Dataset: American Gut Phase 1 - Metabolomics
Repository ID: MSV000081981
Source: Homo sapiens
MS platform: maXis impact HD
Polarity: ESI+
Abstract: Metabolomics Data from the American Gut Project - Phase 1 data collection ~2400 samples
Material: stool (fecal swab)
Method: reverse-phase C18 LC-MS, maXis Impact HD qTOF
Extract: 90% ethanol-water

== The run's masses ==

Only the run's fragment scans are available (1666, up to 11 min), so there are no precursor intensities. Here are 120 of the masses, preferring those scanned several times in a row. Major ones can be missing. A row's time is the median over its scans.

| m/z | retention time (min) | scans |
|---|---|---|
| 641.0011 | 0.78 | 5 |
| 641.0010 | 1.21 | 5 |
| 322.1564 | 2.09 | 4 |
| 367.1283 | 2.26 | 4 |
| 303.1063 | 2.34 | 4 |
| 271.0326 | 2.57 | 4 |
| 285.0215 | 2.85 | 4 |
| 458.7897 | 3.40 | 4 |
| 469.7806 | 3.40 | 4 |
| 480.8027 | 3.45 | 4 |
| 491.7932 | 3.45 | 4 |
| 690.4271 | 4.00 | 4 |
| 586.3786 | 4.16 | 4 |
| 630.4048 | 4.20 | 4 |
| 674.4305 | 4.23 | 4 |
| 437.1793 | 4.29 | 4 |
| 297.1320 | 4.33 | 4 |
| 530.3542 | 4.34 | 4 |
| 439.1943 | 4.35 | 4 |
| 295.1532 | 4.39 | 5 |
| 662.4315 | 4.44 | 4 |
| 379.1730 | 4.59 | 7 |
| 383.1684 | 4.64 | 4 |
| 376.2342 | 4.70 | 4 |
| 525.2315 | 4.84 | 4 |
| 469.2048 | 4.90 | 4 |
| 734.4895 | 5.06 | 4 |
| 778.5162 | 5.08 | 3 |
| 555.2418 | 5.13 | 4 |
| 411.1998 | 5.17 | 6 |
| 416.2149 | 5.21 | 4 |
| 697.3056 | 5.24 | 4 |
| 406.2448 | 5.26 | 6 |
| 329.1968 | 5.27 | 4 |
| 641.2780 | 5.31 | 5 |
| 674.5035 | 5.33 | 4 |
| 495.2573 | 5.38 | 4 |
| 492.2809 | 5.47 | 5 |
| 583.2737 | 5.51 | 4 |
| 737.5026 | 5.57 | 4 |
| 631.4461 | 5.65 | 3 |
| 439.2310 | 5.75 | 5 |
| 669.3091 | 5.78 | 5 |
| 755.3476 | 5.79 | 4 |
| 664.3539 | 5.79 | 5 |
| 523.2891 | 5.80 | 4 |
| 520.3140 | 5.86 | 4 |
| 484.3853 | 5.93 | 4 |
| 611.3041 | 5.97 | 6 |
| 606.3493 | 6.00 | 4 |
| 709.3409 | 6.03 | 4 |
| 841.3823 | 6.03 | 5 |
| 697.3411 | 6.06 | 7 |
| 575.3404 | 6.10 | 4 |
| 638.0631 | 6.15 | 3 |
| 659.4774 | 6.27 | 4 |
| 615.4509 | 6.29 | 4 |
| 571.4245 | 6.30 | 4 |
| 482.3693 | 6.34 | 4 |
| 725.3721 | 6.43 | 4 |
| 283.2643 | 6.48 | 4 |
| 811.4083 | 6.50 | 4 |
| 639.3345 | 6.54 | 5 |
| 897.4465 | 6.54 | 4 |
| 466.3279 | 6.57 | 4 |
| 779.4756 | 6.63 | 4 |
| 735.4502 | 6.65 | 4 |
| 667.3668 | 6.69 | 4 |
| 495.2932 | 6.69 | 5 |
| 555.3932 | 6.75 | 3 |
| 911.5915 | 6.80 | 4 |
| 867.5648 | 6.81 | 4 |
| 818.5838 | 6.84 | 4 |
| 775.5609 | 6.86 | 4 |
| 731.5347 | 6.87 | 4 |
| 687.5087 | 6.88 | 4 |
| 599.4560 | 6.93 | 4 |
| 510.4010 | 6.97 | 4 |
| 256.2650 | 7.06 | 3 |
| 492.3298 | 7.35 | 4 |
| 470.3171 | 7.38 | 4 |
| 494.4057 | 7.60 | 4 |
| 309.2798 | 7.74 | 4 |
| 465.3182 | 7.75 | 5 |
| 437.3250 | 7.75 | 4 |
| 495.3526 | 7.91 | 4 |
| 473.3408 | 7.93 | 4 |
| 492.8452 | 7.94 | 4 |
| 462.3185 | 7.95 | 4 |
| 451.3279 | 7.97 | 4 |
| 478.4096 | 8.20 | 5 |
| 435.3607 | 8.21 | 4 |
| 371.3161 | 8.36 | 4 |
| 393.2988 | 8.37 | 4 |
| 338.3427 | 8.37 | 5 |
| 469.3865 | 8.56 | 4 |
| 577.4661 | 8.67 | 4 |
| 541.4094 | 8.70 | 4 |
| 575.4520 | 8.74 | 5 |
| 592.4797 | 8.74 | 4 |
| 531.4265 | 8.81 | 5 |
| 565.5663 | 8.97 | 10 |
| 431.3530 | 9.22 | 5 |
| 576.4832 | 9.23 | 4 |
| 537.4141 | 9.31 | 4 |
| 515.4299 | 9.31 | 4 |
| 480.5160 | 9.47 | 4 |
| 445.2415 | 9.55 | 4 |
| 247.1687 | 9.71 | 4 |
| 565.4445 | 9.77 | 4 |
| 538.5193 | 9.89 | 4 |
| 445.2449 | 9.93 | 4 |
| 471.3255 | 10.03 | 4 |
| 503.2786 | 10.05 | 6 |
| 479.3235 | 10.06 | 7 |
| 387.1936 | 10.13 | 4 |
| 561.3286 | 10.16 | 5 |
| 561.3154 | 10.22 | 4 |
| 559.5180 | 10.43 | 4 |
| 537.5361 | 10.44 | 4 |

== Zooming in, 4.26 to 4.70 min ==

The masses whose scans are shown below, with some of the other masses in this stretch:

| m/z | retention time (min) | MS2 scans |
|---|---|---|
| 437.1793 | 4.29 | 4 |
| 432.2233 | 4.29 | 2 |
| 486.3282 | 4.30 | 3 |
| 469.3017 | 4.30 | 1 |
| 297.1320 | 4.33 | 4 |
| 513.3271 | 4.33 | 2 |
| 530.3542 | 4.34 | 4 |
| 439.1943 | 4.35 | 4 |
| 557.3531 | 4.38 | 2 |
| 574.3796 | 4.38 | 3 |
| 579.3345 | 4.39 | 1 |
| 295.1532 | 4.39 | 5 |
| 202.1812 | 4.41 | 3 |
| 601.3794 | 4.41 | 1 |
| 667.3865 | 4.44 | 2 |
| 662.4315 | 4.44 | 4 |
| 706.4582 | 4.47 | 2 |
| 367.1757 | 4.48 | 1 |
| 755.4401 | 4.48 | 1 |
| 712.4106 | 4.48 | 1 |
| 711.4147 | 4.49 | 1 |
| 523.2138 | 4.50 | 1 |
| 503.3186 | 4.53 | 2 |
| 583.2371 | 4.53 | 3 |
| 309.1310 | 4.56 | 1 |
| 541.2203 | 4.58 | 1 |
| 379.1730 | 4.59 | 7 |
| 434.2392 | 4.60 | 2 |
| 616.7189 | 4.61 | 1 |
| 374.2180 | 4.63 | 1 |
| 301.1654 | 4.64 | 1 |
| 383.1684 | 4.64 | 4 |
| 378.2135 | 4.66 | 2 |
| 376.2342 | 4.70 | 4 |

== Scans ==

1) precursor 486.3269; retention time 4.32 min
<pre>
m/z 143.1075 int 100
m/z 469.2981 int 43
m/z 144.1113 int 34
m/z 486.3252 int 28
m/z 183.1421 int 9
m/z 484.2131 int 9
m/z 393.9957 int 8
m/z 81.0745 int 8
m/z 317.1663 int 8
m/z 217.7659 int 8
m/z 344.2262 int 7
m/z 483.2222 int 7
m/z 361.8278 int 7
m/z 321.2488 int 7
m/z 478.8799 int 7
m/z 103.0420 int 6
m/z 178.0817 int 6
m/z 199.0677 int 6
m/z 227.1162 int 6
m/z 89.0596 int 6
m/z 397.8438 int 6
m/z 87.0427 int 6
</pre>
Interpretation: Ion formula C22H48NO10+; adduct and structure open. This scan alone may not settle the call.

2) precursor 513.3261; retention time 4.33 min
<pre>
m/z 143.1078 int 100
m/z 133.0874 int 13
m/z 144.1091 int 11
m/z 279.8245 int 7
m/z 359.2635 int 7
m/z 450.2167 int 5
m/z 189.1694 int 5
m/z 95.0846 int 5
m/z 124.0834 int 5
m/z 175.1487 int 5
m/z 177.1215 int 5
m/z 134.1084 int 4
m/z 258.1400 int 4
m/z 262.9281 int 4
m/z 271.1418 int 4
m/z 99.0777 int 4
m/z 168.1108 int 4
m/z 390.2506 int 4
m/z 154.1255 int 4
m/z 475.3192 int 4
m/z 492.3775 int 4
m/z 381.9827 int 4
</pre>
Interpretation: Tentative composition C24H49O11+. This scan alone may not settle the call.

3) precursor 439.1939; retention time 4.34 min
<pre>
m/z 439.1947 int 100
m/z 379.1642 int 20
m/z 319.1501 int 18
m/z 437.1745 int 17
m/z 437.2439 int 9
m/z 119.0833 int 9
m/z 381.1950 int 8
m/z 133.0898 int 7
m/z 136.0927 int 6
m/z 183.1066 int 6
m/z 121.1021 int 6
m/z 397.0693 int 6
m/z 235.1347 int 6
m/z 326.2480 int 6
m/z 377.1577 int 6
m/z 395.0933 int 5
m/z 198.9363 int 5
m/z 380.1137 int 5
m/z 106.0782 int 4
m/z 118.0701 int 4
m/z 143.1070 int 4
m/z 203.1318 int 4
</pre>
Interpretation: Tentative composition C20H32NaO9+. This scan alone may not settle the call.

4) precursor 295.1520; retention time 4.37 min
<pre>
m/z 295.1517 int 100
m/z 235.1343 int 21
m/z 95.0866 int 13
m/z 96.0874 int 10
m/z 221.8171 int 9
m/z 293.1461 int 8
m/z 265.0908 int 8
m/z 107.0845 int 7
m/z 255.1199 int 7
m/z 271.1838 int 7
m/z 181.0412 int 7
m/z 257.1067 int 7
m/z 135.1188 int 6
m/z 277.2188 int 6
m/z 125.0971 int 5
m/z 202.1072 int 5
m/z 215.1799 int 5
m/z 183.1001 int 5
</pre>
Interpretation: Tentative composition C14H24NaO5+. This scan alone may not settle the call.

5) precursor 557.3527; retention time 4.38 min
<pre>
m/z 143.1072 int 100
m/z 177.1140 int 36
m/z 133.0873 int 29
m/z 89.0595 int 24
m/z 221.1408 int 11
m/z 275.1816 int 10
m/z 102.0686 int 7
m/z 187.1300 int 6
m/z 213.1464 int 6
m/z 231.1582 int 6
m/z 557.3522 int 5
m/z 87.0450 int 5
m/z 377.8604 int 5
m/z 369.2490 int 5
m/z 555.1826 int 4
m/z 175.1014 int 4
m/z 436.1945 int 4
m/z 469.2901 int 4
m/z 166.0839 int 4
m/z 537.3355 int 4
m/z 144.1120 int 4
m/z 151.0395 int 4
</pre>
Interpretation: Ion formula C26H53O12+; adduct and structure open. This scan alone may not settle the call.
Peaks: 89.0595 = C4H9O2+; 143.1072 = C8H15O2+; 151.0395 = C8H7O3+; 231.1582 = C12H23O4+; 369.2490 = C17H37O8+; 557.3522 = C26H53O12+ precursor

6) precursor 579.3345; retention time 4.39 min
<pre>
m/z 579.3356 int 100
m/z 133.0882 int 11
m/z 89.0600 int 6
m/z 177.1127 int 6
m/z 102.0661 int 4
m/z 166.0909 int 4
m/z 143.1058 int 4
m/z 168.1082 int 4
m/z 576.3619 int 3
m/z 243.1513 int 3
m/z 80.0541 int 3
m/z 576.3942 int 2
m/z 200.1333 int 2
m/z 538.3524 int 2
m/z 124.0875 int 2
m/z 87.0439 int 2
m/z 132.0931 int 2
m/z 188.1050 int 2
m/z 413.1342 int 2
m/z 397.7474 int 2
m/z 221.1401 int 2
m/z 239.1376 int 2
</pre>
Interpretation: Tentative composition C26H52NaO12+. Another ion of the same compound would help confirm this.

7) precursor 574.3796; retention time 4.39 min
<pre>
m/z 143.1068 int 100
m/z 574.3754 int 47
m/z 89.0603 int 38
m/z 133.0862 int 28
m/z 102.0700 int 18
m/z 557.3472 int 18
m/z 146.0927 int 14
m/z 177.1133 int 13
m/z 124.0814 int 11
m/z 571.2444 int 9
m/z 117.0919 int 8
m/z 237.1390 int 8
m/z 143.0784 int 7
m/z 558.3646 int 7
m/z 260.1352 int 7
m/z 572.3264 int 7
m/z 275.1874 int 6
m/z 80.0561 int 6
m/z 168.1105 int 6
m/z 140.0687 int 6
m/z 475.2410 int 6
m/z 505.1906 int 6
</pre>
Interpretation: Tentative composition C26H56NO12+.
Peaks: 89.0603 = C4H9O2+; 143.1068 = C8H15O2+; 574.3754 = C26H56NO12+ precursor

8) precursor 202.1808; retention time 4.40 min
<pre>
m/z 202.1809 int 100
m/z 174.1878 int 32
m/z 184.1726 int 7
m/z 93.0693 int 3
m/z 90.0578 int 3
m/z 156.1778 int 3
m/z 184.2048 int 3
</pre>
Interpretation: Ion formula C11H24NO2+; adduct and structure open. This scan alone may not settle the call.

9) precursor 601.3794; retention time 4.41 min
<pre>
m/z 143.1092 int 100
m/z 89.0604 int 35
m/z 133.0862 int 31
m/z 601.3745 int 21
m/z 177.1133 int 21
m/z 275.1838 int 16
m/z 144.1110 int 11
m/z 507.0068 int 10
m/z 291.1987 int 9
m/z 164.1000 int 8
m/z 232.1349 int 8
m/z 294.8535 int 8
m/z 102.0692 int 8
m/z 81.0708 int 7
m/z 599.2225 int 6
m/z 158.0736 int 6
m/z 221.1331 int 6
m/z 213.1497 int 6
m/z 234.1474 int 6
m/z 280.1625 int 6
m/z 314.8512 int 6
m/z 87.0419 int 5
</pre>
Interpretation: Tentative composition C28H57O13+.

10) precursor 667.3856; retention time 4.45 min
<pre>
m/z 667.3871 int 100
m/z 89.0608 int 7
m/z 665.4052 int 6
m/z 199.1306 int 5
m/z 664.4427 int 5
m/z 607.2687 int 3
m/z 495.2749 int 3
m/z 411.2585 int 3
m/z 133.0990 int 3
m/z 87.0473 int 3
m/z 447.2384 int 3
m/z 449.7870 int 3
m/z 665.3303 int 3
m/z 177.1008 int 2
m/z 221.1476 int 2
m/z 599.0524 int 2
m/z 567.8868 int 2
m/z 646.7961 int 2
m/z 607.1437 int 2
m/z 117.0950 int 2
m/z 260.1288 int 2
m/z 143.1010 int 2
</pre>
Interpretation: Ion formula C30H60NaO14+; adduct and structure open. Another ion of the same compound would help confirm this.

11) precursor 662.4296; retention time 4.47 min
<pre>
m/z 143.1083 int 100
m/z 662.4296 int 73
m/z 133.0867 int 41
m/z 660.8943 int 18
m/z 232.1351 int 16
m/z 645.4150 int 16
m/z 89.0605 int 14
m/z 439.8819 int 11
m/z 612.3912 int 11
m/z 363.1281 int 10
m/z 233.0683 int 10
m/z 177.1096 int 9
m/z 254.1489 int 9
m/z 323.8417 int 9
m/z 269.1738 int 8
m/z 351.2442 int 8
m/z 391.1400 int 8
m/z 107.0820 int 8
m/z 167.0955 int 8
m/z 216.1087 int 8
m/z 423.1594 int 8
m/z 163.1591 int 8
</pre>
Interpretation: Tentative composition C30H64NO14+.

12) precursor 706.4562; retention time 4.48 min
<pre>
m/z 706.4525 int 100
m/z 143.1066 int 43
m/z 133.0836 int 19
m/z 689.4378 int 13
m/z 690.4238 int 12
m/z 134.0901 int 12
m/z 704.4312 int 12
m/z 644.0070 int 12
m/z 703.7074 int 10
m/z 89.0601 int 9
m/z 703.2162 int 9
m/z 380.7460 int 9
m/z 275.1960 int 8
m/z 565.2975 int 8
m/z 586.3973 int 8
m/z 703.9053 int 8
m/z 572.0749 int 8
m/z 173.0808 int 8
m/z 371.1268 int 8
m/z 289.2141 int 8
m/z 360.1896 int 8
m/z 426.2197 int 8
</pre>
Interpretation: Tentative composition C32H68NO15+. This scan alone may not settle the call.

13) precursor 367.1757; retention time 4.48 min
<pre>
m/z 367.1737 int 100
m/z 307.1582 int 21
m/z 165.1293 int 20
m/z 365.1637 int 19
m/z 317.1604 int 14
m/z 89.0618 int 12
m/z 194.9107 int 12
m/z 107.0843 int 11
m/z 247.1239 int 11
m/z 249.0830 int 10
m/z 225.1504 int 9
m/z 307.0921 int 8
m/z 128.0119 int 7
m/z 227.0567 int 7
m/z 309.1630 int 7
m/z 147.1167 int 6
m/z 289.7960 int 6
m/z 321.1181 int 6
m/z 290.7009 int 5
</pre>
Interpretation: Tentative composition C19H27O7+. This scan alone may not settle the call.

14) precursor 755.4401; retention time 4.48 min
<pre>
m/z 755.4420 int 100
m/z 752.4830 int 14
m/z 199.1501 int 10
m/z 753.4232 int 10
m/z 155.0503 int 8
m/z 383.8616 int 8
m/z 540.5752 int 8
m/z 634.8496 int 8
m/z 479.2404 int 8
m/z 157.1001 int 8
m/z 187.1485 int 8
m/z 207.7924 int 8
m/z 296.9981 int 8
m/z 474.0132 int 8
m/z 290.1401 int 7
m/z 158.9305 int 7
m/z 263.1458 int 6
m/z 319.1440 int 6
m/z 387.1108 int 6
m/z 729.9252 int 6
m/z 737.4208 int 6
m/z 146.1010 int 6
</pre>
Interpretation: Tentative composition C34H68NaO16+. Another ion of the same compound would help confirm this.

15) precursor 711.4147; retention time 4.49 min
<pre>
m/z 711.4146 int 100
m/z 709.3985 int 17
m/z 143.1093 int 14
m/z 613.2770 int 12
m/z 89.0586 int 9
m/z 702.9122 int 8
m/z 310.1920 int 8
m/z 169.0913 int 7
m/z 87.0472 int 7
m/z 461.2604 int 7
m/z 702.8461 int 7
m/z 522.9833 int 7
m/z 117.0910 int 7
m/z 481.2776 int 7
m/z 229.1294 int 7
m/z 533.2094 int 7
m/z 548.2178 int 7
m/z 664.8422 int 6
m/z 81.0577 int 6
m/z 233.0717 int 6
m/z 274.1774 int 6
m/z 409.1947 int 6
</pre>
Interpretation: Tentative composition C32H64NaO15+. Another ion of the same compound would help confirm this.

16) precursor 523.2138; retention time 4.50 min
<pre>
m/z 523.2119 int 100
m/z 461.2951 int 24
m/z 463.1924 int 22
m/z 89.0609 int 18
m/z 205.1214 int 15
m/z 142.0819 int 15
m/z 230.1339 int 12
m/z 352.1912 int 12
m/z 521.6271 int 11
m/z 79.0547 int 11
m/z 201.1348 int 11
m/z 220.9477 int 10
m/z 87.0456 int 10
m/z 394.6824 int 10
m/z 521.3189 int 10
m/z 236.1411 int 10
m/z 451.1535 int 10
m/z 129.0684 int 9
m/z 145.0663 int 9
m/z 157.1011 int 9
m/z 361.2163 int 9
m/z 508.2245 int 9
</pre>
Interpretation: Tentative composition C24H36NaO11+. This scan alone may not settle the call.

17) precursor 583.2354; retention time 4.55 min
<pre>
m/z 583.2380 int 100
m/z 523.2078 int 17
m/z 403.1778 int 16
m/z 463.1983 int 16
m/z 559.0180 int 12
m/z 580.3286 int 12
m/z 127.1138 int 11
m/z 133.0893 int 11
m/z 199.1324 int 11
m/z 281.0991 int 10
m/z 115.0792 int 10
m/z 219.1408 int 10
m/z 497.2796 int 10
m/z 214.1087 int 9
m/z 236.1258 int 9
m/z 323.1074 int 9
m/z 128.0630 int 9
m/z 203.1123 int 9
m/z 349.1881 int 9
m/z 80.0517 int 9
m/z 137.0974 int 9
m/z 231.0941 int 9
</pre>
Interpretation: Tentative composition C26H40NaO13+. This scan alone may not settle the call.

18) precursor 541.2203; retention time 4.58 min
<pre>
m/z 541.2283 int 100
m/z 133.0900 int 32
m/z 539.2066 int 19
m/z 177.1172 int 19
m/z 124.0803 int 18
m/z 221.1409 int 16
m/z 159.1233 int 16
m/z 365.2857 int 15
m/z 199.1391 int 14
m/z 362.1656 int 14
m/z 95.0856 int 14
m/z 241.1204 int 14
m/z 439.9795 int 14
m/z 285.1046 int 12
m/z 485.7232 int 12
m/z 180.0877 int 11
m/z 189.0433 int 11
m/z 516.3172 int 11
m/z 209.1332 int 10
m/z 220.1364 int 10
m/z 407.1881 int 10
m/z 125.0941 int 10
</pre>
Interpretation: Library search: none. No formula scored well. Low-mass fragments fit 159.1233 C6H15N4O+, 95.0856 C7H11+.

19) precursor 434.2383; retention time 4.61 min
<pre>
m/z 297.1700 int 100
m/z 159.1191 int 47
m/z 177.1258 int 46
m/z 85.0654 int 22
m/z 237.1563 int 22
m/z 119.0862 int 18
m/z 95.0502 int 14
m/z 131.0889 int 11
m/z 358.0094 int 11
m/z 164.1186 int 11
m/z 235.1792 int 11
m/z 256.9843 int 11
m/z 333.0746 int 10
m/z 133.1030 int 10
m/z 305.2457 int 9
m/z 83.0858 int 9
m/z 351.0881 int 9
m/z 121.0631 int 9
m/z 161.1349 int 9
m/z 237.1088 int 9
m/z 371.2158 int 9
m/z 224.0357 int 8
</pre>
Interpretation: Tentative composition C20H36NO9+.
Peaks: 83.0858 = C6H11+; 85.0654 = C5H9O+; 119.0862 = C9H11+; 164.1186 = C11H16O+•; 297.1700 = C16H25O5+

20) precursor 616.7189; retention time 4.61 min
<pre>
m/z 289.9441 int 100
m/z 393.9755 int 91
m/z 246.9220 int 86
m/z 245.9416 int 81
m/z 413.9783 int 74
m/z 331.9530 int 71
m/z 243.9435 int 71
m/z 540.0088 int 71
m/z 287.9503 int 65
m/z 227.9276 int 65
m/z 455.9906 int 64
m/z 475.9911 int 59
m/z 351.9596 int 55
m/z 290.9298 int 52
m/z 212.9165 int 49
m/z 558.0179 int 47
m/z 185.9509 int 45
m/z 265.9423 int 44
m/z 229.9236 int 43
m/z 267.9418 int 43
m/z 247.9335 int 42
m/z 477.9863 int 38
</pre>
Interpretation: Reads as inorganic or metal-containing ion.

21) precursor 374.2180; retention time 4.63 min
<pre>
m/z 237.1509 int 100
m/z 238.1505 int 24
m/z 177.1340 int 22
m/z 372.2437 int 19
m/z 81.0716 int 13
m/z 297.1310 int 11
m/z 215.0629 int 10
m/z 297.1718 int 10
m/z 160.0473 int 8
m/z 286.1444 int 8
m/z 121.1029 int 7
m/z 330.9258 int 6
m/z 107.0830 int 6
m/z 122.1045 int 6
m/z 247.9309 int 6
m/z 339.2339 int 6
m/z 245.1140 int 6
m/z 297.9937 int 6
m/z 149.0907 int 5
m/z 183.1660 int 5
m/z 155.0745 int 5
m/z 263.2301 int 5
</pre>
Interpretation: Ion formula C18H32NO7+; adduct and structure open. This scan alone may not settle the call.
Peaks: 237.1509 = C17H19N+•; 286.1444 = C17H20NO3+; 297.1310 = C15H21O6+

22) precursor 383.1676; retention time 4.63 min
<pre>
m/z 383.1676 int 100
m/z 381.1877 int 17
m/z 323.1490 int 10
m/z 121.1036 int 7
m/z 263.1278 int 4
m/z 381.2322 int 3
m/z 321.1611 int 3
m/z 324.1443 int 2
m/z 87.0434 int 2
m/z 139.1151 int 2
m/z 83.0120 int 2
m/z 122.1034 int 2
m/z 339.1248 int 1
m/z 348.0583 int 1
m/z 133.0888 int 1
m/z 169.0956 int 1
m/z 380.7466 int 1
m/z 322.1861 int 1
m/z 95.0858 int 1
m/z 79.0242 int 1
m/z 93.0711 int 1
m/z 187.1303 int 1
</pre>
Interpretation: Tentative composition C17H28NaO8+. This scan alone may not settle the call.

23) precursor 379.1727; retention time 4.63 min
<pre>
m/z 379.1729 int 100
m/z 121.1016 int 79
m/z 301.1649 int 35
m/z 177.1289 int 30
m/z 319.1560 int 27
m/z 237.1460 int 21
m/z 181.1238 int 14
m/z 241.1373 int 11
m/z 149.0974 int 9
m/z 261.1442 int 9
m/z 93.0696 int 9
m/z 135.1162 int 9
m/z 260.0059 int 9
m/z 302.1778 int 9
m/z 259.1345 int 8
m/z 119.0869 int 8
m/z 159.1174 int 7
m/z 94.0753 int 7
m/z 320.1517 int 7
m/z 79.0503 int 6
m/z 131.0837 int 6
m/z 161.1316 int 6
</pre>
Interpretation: Tentative composition C20H27O7+. This scan alone may not settle the call.

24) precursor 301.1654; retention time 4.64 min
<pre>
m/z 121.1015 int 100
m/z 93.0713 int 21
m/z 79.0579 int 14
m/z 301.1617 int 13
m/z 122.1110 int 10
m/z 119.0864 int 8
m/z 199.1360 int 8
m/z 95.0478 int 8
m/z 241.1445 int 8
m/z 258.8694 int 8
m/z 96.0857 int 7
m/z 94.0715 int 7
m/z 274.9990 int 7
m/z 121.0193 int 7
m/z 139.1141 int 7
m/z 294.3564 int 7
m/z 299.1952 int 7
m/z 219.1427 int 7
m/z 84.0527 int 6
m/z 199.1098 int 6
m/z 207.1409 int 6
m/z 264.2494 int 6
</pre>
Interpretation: Ion C15H25O6+, likely [M+H]+ of C15H24O6; structure open. This scan alone may not settle the call.
Peaks: 121.1015 = C9H13+; 241.1445 = C13H21O4+ (loss of C2H4O2); 301.1617 = C15H25O6+ precursor

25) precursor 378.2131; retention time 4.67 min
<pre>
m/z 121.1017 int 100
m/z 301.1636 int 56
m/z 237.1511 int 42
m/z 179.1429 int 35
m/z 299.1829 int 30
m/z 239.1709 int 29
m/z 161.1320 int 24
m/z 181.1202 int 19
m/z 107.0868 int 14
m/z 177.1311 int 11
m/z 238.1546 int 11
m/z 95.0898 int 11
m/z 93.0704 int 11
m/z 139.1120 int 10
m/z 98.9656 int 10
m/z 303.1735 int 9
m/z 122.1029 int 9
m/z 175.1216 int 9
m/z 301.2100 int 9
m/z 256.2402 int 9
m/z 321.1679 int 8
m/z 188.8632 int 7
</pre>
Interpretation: Ion formula C17H32NO8+; adduct and structure open. This scan alone may not settle the call.
Peaks: 93.0704 = C7H9+; 121.1017 = C9H13+; 139.1120 = C9H15O+; 161.1320 = C12H17+; 179.1429 = C12H19O+; 299.1829 = C16H27O5+ (loss of CH5NO3); 301.1636 = C15H25O6+ (loss of C2H7NO2)

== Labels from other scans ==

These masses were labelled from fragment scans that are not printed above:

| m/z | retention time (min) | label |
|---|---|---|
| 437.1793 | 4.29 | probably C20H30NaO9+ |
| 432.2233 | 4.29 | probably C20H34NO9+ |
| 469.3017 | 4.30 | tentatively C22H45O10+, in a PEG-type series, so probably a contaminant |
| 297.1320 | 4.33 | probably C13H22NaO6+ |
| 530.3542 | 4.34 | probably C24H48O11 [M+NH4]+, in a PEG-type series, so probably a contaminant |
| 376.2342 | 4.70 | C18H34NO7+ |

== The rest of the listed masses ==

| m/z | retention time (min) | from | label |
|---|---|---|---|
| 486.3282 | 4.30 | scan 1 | probably C22H48NO10+, in a PEG-type series, so probably a contaminant |
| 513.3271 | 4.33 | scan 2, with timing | probably [M+H]+ of the molecule that gives 530.3542 (C24H48O11), in a PEG-type series, so probably a contaminant |
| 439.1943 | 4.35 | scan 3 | tentatively C20H32NaO9+ |
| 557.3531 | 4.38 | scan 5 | probably C26H53O12+, in a PEG-type series, so probably a contaminant |
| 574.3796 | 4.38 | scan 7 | tentatively C26H56NO12+, in a PEG-type series, so probably a contaminant |
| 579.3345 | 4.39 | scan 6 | tentatively C26H52NaO12+ |
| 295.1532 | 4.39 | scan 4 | tentatively C14H24NaO5+ |
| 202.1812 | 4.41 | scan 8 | probably C11H24NO2+ |
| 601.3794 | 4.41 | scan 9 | tentatively C28H57O13+, in a PEG-type series, so probably a contaminant |
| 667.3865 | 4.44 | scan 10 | probably C30H60NaO14+ |
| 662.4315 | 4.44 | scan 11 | tentatively C30H64NO14+ |
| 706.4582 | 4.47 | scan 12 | tentatively C32H68NO15+ |
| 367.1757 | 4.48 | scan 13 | tentatively C19H27O7+ |
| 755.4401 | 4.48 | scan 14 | tentatively C34H68NaO16+ |
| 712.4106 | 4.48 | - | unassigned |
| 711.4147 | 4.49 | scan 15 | tentatively C32H64NaO15+ |
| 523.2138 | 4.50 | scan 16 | tentatively C24H36NaO11+ |
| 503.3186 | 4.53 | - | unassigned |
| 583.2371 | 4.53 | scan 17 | tentatively C26H40NaO13+ |
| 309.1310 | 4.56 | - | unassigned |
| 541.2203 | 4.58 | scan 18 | unassigned |
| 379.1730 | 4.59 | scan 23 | tentatively C20H27O7+ |
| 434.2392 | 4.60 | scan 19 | tentatively C20H36NO9+ |
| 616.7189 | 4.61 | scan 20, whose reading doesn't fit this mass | unassigned |
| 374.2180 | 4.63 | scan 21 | probably C18H32NO7+ |
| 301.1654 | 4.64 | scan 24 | probably C15H24O6 [M+H]+ |
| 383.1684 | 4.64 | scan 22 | tentatively C17H28NaO8+ |
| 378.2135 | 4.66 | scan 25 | probably C17H32NO8+ |

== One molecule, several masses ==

- At 4.34 min, 2 masses probably come from one molecule, C24H48O11, in a PEG-type series, so probably a contaminant: 530.3542 [M+NH4]+ and 513.3271 [M+H]+.